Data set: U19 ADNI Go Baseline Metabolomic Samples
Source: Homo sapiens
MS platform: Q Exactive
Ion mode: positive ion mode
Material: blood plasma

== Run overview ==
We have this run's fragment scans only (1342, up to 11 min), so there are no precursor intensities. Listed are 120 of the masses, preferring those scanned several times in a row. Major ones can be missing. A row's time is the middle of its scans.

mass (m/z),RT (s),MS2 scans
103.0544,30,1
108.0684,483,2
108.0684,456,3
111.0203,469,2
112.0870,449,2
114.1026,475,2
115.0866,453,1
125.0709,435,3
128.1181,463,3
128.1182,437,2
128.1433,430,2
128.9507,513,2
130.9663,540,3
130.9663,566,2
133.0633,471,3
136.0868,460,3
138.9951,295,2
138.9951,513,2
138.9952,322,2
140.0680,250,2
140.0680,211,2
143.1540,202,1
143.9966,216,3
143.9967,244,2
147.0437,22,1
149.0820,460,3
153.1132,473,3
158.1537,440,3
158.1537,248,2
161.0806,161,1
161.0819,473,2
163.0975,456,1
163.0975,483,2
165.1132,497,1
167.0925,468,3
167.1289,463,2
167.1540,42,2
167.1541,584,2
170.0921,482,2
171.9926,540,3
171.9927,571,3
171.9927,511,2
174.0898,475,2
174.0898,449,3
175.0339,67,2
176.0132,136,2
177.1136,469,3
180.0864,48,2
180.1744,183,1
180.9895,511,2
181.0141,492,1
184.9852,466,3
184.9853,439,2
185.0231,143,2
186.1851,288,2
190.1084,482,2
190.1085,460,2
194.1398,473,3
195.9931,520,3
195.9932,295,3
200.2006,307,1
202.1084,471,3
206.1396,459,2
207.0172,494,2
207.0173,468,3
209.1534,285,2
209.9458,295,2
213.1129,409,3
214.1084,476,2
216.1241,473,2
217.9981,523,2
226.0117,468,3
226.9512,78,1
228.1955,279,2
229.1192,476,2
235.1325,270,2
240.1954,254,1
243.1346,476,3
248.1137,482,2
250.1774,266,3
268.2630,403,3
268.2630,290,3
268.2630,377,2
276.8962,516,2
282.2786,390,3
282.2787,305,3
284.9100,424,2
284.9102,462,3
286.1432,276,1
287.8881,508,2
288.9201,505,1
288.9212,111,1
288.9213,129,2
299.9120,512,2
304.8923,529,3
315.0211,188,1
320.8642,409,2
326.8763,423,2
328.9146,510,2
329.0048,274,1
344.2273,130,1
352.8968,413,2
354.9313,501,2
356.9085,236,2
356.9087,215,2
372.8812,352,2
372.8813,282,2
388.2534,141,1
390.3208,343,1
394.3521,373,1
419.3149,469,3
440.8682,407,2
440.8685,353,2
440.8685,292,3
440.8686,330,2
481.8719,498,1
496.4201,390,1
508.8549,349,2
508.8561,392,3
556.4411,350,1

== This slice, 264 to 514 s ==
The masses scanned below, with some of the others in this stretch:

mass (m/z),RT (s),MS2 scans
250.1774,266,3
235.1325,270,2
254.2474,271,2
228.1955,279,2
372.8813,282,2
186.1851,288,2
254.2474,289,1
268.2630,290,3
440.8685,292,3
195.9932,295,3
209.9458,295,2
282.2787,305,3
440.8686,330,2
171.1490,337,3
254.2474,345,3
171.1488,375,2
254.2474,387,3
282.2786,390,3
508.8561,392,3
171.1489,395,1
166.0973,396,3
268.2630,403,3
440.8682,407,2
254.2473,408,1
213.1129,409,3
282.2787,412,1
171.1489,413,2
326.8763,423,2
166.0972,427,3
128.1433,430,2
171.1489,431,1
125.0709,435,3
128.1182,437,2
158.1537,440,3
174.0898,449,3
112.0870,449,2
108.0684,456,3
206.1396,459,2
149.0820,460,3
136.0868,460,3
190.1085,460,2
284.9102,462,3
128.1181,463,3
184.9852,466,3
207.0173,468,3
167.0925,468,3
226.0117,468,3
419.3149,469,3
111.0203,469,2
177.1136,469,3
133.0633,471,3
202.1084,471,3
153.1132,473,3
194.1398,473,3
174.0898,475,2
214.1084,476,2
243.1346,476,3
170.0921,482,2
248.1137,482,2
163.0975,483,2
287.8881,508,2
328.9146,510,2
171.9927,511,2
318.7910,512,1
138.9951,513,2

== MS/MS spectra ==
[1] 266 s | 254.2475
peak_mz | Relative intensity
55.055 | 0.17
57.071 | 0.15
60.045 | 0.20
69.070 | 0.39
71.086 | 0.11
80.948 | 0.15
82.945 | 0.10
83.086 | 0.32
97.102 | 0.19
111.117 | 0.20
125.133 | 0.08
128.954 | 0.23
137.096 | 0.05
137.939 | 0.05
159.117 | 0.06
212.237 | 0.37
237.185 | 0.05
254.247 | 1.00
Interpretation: Composition C16H32NO+; not identified further. Confidence 1.00.
Chance of each structure:
- 12% N-[(Z)-tetradec-9-enyl]acetamide, CCCCC=CCCCCCCCCNC(C)=O as [M+H]+
- 7% N-(3-hydroxytetradecan-2-yl)acetamide, CCCCCCCCCCCC(O)C(C)NC(C)=O as [M+H-H2O]+
- 81% other

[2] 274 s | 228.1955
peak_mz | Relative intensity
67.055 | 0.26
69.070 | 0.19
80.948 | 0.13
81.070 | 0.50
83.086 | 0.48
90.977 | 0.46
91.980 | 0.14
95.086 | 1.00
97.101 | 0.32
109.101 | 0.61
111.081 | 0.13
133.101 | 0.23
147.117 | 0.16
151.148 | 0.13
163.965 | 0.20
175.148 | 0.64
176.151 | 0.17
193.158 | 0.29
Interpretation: Composition C13H26NO2+; not identified further. Confidence 1.00. Likely class: Fatty Acyls.

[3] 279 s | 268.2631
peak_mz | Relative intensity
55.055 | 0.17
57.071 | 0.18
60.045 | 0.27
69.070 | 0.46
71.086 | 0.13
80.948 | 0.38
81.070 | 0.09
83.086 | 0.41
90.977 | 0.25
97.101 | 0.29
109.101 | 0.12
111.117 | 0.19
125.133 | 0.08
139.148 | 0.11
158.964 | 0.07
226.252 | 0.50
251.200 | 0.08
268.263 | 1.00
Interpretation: Composition C17H34NO+; not identified further. Confidence 0.99.

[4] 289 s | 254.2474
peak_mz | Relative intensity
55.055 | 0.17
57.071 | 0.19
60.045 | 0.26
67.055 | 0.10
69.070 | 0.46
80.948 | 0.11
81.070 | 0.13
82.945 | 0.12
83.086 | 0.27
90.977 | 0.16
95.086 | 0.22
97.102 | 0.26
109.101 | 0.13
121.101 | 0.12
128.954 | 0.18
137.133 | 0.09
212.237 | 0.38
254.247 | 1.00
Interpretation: Composition C16H32NO+; not identified further. Confidence 1.00.
Chance of each structure:
- 12% N-[(Z)-tetradec-9-enyl]acetamide, CCCCC=CCCCCCCCCNC(C)=O as [M+H]+
- 7% N-(3-hydroxytetradecan-2-yl)acetamide, CCCCCCCCCCCC(O)C(C)NC(C)=O as [M+H-H2O]+
- 81% other

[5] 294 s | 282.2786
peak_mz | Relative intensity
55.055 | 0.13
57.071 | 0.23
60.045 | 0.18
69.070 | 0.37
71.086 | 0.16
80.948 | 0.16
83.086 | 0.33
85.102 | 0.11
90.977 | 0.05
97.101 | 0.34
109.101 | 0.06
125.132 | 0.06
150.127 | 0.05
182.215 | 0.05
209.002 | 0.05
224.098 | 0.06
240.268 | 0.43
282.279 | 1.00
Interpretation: Composition C18H36NO+; not identified further. Confidence 1.00.
Chance of each structure:
- 44% N-[(E)-hexadec-2-enyl]acetamide, CCCCCCCCCCCCCC=CCNC(C)=O as [M+H]+
- 8% N-[(2S,3R)-3-hydroxyhexadecan-2-yl]acetamide, CCCCCCCCCCCCCC(O)C(C)NC(C)=O as [M+H-H2O]+
- 48% other

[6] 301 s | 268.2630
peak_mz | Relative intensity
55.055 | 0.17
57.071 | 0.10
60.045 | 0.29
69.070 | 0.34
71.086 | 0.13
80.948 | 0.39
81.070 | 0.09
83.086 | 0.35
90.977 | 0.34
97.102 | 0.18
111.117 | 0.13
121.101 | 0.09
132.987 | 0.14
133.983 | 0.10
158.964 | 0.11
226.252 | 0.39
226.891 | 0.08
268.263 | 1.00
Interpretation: Composition C17H34NO+; not identified further. Confidence 0.99.

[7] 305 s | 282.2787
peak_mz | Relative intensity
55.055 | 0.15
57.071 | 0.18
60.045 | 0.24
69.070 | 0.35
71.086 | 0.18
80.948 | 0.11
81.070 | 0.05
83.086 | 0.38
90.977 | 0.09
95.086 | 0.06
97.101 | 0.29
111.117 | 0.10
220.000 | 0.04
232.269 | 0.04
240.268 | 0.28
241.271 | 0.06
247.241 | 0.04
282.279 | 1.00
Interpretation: Composition C18H36NO+; not identified further. Confidence 1.00.
Chance of each structure:
- 44% N-[(E)-hexadec-2-enyl]acetamide, CCCCCCCCCCCCCC=CCNC(C)=O as [M+H]+
- 8% N-[(2S,3R)-3-hydroxyhexadecan-2-yl]acetamide, CCCCCCCCCCCCCC(O)C(C)NC(C)=O as [M+H-H2O]+
- 48% other

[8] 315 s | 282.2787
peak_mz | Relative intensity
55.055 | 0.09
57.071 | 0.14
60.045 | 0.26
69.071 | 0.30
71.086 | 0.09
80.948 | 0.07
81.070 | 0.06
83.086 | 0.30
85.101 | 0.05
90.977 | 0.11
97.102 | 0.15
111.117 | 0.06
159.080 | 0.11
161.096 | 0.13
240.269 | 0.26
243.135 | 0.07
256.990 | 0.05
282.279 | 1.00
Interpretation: Composition C18H36NO+; not identified further. Confidence 1.00.
Chance of each structure:
- 8% CCCCCCC=CCCCCCCCCNC(C)=O as [M+H]+ (in silico)
- 4% N-[(2S,3R)-3-hydroxyhexadecan-2-yl]acetamide, CCCCCCCCCCCCCC(O)C(C)NC(C)=O as [M+H-H2O]+
- 88% other

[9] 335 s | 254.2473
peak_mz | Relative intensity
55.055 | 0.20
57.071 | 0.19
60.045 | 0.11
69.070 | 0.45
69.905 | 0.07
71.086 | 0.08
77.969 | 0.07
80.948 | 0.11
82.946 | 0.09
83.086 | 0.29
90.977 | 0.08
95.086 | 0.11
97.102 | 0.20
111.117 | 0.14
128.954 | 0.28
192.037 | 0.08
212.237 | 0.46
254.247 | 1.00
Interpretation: Composition C16H32NO+; not identified further. Confidence 1.00.
Chance of each structure:
- 12% N-[(Z)-tetradec-9-enyl]acetamide, CCCCC=CCCCCCCCCNC(C)=O as [M+H]+
- 7% N-(3-hydroxytetradecan-2-yl)acetamide, CCCCCCCCCCCC(O)C(C)NC(C)=O as [M+H-H2O]+
- 81% other

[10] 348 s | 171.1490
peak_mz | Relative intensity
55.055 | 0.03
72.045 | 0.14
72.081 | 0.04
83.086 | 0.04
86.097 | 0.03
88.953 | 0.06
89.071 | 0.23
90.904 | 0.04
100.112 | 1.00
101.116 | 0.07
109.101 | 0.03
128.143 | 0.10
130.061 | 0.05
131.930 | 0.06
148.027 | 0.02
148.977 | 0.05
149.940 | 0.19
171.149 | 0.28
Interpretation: Likely formula C9H18N2O ([M+H]+, ion C9H19N2O+). Confidence 0.90.
Chance of each structure for C9H18N2O [M+H]+:
- 21% 2-amino-N-cyclohexylpropanamide, CC(N)C(=O)NC1CCCCC1
- 79% other

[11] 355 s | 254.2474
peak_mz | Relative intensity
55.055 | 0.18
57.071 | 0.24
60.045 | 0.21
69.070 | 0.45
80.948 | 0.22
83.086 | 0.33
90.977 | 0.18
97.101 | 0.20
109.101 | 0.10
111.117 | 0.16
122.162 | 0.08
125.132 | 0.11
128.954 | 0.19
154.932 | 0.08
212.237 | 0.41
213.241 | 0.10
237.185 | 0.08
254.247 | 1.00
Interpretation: Composition C16H32NO+; not identified further. Confidence 1.00.
Chance of each structure:
- 12% N-[(Z)-tetradec-9-enyl]acetamide, CCCCC=CCCCCCCCCNC(C)=O as [M+H]+
- 7% N-(3-hydroxytetradecan-2-yl)acetamide, CCCCCCCCCCCC(O)C(C)NC(C)=O as [M+H-H2O]+
- 81% other

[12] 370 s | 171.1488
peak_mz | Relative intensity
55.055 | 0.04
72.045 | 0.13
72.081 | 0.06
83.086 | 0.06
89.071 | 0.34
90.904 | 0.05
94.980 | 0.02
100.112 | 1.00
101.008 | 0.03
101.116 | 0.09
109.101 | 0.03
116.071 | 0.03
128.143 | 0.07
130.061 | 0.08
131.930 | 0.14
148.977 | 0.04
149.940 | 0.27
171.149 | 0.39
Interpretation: Likely formula C9H18N2O ([M+H]+, ion C9H19N2O+). Confidence 0.90.
Chance of each structure for C9H18N2O [M+H]+:
- 21% 2-amino-N-cyclohexylpropanamide, CC(N)C(=O)NC1CCCCC1
- 79% other

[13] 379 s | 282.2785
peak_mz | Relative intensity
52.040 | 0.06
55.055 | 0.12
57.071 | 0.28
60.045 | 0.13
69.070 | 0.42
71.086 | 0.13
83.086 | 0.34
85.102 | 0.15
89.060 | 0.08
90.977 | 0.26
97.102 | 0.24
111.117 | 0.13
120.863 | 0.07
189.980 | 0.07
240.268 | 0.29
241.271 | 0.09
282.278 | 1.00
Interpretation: Composition C18H36NO+; not identified further. Confidence 1.00.
Chance of each structure:
- 44% N-[(E)-hexadec-2-enyl]acetamide, CCCCCCCCCCCCCC=CCNC(C)=O as [M+H]+
- 8% N-[(2S,3R)-3-hydroxyhexadecan-2-yl]acetamide, CCCCCCCCCCCCCC(O)C(C)NC(C)=O as [M+H-H2O]+
- 48% other

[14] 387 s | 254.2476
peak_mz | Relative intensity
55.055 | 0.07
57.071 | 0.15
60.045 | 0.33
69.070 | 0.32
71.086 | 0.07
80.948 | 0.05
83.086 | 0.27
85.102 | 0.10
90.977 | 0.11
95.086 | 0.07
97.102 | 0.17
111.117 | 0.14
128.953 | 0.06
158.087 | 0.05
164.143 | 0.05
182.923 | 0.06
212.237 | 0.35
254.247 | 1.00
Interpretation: Composition C16H32NO+; not identified further. Confidence 1.00.
Chance of each structure:
- 12% N-[(Z)-tetradec-9-enyl]acetamide, CCCCC=CCCCCCCCCNC(C)=O as [M+H]+
- 7% N-(3-hydroxytetradecan-2-yl)acetamide, CCCCCCCCCCCC(O)C(C)NC(C)=O as [M+H-H2O]+
- 81% other

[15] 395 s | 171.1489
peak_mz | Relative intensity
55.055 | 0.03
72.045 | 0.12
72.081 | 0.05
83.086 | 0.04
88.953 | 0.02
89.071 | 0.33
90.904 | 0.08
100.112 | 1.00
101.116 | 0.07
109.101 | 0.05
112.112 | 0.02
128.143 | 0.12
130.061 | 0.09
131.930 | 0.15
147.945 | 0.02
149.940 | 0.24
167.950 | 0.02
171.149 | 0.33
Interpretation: Likely formula C9H18N2O ([M+H]+, ion C9H19N2O+). Confidence 0.90.
Chance of each structure for C9H18N2O [M+H]+:
- 21% 2-amino-N-cyclohexylpropanamide, CC(N)C(=O)NC1CCCCC1
- 79% other

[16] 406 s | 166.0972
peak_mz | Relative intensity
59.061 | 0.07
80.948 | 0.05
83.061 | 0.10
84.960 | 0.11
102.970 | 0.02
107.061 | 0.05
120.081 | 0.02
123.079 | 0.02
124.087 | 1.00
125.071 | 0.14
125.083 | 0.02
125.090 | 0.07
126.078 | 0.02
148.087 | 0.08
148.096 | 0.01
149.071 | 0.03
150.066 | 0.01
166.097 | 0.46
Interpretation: Likely formula C8H11N3O ([M+H]+, ion C8H12N3O+). Confidence 0.85.
Chance of each structure for C8H11N3O [M+H]+:
- 8% N-(2,4-diaminophenyl)acetamide, CC(=O)Nc1ccc(N)cc1N
- 5% CC(=O)Nc1cnc(C)nc1C (in silico)
- 3% N-(2,5-dimethylpyrimidin-4-yl)acetamide, CC(=O)Nc1nc(C)ncc1C (in silico)
- 84% other

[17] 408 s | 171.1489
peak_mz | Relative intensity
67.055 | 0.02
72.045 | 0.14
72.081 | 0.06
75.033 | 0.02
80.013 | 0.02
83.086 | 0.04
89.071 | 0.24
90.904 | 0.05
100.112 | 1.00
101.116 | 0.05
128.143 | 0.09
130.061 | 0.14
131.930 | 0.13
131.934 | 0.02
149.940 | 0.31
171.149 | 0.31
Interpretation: Likely formula C9H18N2O ([M+H]+, ion C9H19N2O+). Confidence 0.90.
Chance of each structure for C9H18N2O [M+H]+:
- 21% 2-amino-N-cyclohexylpropanamide, CC(N)C(=O)NC1CCCCC1
- 79% other

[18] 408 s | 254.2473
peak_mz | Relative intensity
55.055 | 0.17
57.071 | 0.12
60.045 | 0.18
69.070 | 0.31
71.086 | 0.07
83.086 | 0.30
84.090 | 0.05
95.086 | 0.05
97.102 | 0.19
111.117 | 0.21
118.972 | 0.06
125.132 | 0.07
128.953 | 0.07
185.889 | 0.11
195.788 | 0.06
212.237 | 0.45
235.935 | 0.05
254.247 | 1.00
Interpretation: Composition C16H32NO+; not identified further. Confidence 1.00.
Chance of each structure:
- 18% N-[(Z)-tetradec-9-enyl]acetamide, CCCCC=CCCCCCCCCNC(C)=O as [M+H]+
- 11% N-(3-hydroxytetradecan-2-yl)acetamide, CCCCCCCCCCCC(O)C(C)NC(C)=O as [M+H-H2O]+
- 71% other

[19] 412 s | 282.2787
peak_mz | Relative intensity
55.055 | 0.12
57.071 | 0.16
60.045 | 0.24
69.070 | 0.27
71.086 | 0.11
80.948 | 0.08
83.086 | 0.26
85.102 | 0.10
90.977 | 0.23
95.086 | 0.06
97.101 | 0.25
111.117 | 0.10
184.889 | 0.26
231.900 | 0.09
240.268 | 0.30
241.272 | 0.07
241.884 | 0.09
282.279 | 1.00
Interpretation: Composition C18H36NO+; not identified further. Confidence 1.00.

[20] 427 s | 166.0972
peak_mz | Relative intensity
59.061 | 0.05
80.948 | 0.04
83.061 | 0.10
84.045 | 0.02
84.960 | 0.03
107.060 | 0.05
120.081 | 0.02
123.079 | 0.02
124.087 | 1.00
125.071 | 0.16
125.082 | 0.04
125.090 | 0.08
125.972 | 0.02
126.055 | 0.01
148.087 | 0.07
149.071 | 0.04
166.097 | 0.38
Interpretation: Likely formula C8H11N3O ([M+H]+, ion C8H12N3O+). Confidence 0.88.
Chance of each structure for C8H11N3O [M+H]+:
- 9% N-(2,5-dimethylpyrimidin-4-yl)acetamide, CC(=O)Nc1nc(C)ncc1C (in silico)
- 4% CC(=O)Nc1cnc(C)nc1C (in silico)
- 4% CC(=O)Nc1nc(C)cnc1C (in silico)
- 83% other

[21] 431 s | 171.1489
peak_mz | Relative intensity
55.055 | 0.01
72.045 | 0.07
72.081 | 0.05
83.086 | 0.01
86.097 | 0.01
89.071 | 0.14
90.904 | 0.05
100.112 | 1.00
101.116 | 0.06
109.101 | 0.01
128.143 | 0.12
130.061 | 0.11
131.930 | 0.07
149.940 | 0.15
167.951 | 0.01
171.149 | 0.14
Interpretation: Likely formula C9H18N2O ([M+H]+, ion C9H19N2O+). Confidence 0.90.
Chance of each structure for C9H18N2O [M+H]+:
- 21% 2-amino-N-cyclohexylpropanamide, CC(N)C(=O)NC1CCCCC1
- 79% other

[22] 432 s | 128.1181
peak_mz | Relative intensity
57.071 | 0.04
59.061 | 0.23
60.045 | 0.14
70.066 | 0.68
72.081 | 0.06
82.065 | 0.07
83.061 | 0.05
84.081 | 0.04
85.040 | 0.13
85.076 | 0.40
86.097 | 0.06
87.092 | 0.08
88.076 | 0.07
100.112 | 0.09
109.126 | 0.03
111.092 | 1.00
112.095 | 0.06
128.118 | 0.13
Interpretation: Composition C6H14N3+; not identified further. Confidence 1.00.
Chance of each structure for C6H13N3 [M+H]+:
- 10% 2-(2-methyl-4,5-dihydroimidazol-1-yl)ethanamine, CC1=NCCN1CCN
- 90% other

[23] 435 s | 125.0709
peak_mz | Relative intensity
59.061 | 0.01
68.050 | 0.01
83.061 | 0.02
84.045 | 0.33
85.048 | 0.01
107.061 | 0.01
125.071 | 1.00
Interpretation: Composition C6H9N2O+; not identified further. Confidence 1.00.

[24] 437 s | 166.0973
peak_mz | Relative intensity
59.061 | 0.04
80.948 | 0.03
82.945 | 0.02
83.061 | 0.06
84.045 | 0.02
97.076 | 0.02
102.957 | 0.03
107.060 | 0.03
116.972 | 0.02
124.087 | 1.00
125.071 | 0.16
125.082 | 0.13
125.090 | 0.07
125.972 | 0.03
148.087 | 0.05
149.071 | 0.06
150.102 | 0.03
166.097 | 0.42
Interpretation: Likely formula C8H11N3O ([M+H]+, ion C8H12N3O+). Confidence 0.89.
Chance of each structure for C8H11N3O [M+H]+:
- 9% N-(2,5-dimethylpyrimidin-4-yl)acetamide, CC(=O)Nc1nc(C)ncc1C (in silico)
- 4% CC(=O)Nc1cnc(C)nc1C (in silico)
- 4% CC(=O)Nc1nc(C)cnc1C (in silico)
- 83% other

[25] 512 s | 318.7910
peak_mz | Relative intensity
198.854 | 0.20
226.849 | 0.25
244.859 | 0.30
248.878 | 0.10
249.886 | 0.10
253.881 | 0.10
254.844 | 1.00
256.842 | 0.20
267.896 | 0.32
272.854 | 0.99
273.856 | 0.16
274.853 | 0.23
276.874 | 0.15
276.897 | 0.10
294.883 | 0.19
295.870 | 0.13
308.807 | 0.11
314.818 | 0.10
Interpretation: Likely inorganic or metal-containing ion. Confidence 0.80.

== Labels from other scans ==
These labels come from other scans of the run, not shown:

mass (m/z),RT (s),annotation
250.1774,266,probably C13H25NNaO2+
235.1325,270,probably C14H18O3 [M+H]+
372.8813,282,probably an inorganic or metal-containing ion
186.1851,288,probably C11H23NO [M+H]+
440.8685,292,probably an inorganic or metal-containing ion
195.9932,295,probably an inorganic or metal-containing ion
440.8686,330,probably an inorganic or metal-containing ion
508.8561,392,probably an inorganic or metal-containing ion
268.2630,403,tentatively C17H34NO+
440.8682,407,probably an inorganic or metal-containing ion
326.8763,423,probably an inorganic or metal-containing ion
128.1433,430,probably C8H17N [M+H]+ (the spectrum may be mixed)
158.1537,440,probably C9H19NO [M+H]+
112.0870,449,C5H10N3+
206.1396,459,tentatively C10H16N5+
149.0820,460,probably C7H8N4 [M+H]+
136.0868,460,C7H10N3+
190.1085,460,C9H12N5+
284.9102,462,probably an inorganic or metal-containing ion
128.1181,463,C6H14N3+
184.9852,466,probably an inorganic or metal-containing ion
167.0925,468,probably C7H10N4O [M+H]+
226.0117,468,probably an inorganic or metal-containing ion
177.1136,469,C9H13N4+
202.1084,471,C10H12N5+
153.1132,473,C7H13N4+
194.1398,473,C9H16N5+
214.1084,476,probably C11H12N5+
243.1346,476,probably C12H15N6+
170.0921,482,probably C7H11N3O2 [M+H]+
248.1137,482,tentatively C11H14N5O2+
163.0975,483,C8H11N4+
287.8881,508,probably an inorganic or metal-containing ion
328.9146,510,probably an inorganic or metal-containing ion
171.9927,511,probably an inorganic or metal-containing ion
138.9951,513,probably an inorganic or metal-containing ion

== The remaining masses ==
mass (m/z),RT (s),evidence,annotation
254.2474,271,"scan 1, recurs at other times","C16H32NO+ (perhaps background, or a peak's tail)"
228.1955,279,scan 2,C13H26NO2+
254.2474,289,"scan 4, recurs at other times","C16H32NO+ (perhaps background, or a peak's tail)"
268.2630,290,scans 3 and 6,C17H34NO+
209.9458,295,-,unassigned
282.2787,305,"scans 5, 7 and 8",C18H36NO+
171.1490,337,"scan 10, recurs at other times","probably C9H18N2O [M+H]+ (perhaps background, or a peak's tail)"
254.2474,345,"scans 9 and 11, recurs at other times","C16H32NO+ (perhaps background, or a peak's tail)"
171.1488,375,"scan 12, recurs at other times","probably C9H18N2O [M+H]+ (perhaps background, or a peak's tail)"
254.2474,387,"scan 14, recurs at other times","C16H32NO+ (perhaps background, or a peak's tail)"
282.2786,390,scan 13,C18H36NO+
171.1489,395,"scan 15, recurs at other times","probably C9H18N2O [M+H]+ (perhaps background, or a peak's tail)"
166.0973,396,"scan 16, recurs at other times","probably C8H11N3O [M+H]+ (perhaps background, or a peak's tail)"
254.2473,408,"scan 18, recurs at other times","C16H32NO+ (perhaps background, or a peak's tail)"
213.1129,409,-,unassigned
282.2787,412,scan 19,C18H36NO+
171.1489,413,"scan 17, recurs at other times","probably C9H18N2O [M+H]+ (perhaps background, or a peak's tail)"
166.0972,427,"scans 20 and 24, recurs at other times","probably C8H11N3O [M+H]+ (perhaps background, or a peak's tail)"
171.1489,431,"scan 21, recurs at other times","probably C9H18N2O [M+H]+ (perhaps background, or a peak's tail)"
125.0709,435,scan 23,C6H9N2O+
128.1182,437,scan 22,C6H14N3+
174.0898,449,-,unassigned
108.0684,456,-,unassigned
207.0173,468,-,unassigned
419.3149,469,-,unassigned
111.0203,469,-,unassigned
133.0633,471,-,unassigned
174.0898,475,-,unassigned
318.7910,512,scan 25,probably an inorganic or metal-containing ion